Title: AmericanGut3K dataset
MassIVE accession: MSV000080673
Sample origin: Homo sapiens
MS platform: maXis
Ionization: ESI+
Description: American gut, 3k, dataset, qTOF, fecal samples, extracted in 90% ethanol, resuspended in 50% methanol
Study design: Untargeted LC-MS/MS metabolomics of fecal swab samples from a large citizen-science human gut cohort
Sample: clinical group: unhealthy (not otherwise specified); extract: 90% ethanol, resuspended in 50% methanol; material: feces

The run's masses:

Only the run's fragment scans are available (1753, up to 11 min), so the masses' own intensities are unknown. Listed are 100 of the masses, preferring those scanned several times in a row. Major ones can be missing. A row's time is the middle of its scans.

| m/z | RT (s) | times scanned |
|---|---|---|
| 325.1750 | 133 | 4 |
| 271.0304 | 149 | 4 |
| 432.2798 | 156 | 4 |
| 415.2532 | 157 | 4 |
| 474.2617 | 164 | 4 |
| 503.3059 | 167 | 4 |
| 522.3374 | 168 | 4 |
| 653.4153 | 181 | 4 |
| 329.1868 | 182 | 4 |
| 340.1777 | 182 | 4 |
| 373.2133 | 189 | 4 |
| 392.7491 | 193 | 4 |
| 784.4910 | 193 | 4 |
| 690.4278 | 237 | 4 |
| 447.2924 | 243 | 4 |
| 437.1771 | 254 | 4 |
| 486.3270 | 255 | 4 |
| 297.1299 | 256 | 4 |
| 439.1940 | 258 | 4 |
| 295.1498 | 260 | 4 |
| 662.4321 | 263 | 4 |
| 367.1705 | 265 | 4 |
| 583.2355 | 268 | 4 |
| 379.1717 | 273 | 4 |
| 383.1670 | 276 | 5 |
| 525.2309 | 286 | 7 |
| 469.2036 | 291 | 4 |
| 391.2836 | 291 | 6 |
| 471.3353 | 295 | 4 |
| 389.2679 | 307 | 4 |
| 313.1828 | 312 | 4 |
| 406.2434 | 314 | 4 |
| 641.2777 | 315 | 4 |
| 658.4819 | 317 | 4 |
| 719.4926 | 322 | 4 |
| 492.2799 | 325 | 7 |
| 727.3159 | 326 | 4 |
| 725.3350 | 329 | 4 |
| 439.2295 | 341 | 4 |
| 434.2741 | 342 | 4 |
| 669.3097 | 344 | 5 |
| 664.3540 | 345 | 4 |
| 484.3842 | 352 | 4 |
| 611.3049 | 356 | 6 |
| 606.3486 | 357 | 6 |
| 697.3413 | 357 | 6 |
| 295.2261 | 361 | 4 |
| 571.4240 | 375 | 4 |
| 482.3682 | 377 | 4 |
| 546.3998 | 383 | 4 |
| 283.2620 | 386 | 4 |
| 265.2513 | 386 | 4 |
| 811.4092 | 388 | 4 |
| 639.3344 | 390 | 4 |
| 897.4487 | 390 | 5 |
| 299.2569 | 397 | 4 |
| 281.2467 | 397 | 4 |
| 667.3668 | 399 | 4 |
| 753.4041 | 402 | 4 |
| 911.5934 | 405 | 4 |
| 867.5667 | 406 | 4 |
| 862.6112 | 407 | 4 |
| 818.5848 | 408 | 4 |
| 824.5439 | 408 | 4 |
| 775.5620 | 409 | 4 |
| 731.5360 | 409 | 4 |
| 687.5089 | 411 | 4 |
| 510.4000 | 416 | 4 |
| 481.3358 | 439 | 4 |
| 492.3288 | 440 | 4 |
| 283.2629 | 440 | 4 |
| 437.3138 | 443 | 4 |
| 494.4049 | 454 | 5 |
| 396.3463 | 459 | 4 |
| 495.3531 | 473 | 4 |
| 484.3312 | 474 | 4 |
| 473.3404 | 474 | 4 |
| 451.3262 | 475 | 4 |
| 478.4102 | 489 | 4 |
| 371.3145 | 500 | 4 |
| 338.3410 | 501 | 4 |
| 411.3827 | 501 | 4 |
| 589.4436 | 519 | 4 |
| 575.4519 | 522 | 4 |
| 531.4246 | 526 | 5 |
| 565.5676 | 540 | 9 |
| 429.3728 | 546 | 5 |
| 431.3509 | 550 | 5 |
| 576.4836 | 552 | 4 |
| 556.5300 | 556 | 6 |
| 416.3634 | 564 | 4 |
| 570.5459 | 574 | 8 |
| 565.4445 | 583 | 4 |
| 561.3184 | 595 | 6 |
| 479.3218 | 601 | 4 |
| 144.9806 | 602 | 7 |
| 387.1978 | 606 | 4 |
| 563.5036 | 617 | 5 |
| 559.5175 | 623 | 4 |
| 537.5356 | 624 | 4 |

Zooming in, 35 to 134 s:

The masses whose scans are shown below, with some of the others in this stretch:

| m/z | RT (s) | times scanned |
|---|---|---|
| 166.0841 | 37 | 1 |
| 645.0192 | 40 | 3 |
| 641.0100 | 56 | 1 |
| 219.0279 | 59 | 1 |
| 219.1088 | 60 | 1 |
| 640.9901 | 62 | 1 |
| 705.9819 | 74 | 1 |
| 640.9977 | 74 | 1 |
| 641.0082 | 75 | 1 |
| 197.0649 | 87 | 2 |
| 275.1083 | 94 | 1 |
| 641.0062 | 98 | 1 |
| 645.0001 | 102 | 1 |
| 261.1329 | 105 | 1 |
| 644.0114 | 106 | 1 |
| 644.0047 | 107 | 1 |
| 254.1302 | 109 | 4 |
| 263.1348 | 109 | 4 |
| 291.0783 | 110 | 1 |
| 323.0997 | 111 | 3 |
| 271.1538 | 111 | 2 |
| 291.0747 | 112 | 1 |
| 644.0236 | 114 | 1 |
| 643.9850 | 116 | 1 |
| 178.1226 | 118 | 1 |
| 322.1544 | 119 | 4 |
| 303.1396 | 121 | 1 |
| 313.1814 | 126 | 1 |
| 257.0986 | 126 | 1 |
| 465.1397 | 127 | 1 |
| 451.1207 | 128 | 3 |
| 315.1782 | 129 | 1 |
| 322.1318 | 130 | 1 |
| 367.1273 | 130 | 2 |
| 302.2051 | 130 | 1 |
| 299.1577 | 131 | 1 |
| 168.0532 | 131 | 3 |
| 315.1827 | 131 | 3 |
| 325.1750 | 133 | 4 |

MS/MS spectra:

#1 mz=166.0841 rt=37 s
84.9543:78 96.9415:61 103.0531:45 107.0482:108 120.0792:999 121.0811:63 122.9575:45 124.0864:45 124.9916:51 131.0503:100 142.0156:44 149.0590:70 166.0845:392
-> The ion is C9H12NO2+.
Peak formulas, by exact mass:
m/z 166.0845 C9H12NO2+ (precursor)
m/z 149.0590 C9H9O2+ (NH3 lost)
m/z 120.0792 C8H10N+ (CH2O2 lost)
m/z 107.0482 C7H7O+ (C2H5NO lost)
m/z 103.0531 C8H7+ (CH5NO2 lost)

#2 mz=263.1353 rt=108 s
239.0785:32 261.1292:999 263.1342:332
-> Ion formula probably C12H20N2NaO3+. Another ion of the same compound would help confirm this.

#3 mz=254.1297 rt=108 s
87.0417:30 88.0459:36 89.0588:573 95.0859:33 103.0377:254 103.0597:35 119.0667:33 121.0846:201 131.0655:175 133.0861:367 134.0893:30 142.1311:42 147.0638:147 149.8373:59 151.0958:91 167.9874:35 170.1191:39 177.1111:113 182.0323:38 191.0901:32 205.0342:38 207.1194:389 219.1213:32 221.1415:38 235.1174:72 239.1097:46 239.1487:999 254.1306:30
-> No confident formula. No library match.

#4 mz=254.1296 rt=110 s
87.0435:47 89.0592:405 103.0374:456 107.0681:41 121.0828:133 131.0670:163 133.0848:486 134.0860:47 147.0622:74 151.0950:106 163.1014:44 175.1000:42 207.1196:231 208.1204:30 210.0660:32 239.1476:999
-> No confident formula. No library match.

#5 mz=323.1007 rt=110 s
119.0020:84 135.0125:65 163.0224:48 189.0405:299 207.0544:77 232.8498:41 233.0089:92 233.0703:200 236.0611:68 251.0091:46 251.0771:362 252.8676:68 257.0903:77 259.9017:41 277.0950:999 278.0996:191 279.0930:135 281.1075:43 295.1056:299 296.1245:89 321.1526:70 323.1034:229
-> Likely formula C18H14N2O4 ([M+H]+, ion C18H15N2O4+). This scan alone may not settle the call.
Peak formulas, by exact mass:
m/z 323.1034 C18H15N2O4+ (precursor)
m/z 295.1056 C17H15N2O3+ (CO lost)
m/z 277.0950 C17H13N2O2+ (CH2O2 lost)
m/z 257.0903 C14H13N2O3+ (C4H2O lost)
m/z 233.0703 C15H9N2O+ (C3H6O3 lost)
m/z 207.0544 C13H7N2O+
m/z 189.0405 C10H7NO3+•

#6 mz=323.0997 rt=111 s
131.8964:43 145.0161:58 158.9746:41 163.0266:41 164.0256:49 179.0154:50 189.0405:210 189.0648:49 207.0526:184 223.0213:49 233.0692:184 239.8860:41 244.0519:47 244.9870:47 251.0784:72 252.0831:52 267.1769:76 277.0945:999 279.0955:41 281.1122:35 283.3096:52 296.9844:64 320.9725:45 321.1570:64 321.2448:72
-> Reads as metal adduct ion.

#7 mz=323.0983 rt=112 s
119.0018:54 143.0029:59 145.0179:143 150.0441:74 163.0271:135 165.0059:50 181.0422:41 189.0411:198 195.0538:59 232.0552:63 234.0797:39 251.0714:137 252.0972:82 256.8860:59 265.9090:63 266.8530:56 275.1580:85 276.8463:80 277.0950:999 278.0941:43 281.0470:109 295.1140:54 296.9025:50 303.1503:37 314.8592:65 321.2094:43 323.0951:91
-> Ion formula probably C11H20N2O7P+. This scan alone may not settle the call.

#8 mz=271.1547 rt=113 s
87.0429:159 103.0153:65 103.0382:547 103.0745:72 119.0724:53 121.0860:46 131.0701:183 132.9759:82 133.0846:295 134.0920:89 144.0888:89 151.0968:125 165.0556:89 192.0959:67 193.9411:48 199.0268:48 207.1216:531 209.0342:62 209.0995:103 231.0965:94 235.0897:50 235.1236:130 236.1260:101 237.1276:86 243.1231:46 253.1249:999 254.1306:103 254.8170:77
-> Fragments with one fitting formula: 131.0701 C6H11O3+, 103.0382 C4H7O3+, 87.0429 C4H7O2+. No confident formula. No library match.

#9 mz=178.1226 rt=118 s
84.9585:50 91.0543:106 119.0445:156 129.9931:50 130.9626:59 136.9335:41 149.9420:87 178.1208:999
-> The ion is C11H16NO+.

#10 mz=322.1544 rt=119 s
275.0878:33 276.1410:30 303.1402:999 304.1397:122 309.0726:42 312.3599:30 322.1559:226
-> Ion formula probably C19H20N3O2+. This scan alone may not settle the call.

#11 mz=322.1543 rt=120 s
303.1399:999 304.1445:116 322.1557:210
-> Ion formula probably C19H20N3O2+. This scan alone may not settle the call.

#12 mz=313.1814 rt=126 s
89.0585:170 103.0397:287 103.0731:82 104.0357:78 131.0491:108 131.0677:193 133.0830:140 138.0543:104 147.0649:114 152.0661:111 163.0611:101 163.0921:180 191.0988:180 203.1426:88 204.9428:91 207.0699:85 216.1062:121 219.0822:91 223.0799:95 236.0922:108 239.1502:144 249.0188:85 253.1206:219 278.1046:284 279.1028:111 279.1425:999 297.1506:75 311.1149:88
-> Fragments with one fitting formula: 89.0585 C4H9O2+. No confident formula. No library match.

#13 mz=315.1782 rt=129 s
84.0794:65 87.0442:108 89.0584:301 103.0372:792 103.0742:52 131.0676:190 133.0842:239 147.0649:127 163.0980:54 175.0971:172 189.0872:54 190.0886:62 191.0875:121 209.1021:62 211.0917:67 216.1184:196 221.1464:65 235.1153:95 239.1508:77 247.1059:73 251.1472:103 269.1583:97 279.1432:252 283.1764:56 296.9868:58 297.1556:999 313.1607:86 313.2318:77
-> Fragments with one fitting formula: 103.0372 C4H7O3+, 89.0584 C4H9O2+, 87.0442 C4H7O2+, 84.0794 C5H10N+. No confident formula. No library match.

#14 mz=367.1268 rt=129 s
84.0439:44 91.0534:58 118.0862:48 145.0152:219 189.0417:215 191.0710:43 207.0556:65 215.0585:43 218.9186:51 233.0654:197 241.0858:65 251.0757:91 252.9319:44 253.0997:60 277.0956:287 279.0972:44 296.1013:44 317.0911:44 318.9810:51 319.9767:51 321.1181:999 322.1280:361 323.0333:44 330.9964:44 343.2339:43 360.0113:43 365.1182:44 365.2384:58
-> Ion formula probably C20H19N2O5+. This scan alone may not settle the call.

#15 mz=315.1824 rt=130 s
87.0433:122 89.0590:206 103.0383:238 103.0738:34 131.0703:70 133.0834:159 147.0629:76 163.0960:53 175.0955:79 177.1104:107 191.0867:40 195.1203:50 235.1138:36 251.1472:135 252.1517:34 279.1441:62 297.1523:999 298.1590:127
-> Reads as magnesium adduct ion (MgC15H31O3S+).

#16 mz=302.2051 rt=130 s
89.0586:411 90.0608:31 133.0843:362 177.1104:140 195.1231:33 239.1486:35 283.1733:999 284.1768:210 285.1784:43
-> Reads as magnesium adduct ion (MgC16H31O2Na+).

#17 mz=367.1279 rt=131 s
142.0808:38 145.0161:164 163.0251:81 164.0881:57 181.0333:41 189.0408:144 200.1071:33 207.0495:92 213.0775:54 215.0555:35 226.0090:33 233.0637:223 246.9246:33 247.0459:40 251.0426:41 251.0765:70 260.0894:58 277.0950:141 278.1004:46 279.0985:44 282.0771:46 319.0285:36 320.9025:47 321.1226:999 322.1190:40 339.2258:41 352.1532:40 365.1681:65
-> Likely formula C20H18N2O5 ([M+H]+, ion C20H19N2O5+). This scan alone may not settle the call.
Peak formulas, by exact mass:
m/z 321.1226 C19H17N2O3+ (CH2O2 lost)
m/z 277.0950 C17H13N2O2+ (C3H6O3 lost)
m/z 260.0894 C14H14NO4+
m/z 189.0408 C10H7NO3+•

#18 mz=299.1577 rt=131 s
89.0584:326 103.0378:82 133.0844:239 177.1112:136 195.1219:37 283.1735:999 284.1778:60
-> Fragments with one fitting formula: 103.0378 C4H7O3+, 89.0584 C4H9O2+. No confident formula. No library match.

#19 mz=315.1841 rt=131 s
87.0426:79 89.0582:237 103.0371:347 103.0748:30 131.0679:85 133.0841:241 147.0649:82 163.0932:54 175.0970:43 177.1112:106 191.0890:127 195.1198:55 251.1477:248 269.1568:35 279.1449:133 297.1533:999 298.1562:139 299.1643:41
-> Reads as magnesium adduct ion (MgC15H31O3S+).

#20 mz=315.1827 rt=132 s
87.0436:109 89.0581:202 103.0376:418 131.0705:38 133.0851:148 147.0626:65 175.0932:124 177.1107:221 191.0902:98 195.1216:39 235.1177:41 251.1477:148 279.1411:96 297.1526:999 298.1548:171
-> Reads as magnesium adduct ion (MgC15H31O3S+).

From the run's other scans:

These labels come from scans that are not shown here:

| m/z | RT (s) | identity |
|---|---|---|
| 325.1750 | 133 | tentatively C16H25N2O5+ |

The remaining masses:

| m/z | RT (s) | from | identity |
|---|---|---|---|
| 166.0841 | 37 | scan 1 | C9H12NO2+ |
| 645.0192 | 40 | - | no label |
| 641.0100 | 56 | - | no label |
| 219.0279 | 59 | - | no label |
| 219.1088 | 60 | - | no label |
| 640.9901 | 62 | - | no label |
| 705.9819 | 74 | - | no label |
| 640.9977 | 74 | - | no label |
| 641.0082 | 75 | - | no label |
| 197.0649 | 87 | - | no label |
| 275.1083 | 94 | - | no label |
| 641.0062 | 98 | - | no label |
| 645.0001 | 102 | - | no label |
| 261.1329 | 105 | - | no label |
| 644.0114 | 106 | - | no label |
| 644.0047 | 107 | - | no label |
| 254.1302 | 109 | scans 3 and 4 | no label |
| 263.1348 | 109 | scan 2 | tentatively C12H20N2NaO3+ |
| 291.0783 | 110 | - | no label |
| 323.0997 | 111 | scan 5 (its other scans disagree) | probably C18H14N2O4 [M+H]+ |
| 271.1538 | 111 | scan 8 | no label |
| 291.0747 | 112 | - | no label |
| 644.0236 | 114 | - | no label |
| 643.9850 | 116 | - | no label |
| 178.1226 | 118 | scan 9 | probably C11H16NO+ |
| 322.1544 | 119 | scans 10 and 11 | tentatively C19H20N3O2+ |
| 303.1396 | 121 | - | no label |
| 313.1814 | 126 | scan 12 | no label |
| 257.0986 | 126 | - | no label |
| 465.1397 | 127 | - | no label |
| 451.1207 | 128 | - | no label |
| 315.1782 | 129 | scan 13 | no label |
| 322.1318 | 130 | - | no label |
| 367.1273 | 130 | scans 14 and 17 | probably C20H18N2O5 [M+H]+ |
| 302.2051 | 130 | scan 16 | probably a magnesium adduct ion |
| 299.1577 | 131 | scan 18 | no label |
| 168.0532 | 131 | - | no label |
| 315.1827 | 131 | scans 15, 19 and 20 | probably a magnesium adduct ion, in a PEG-type series, so probably a contaminant |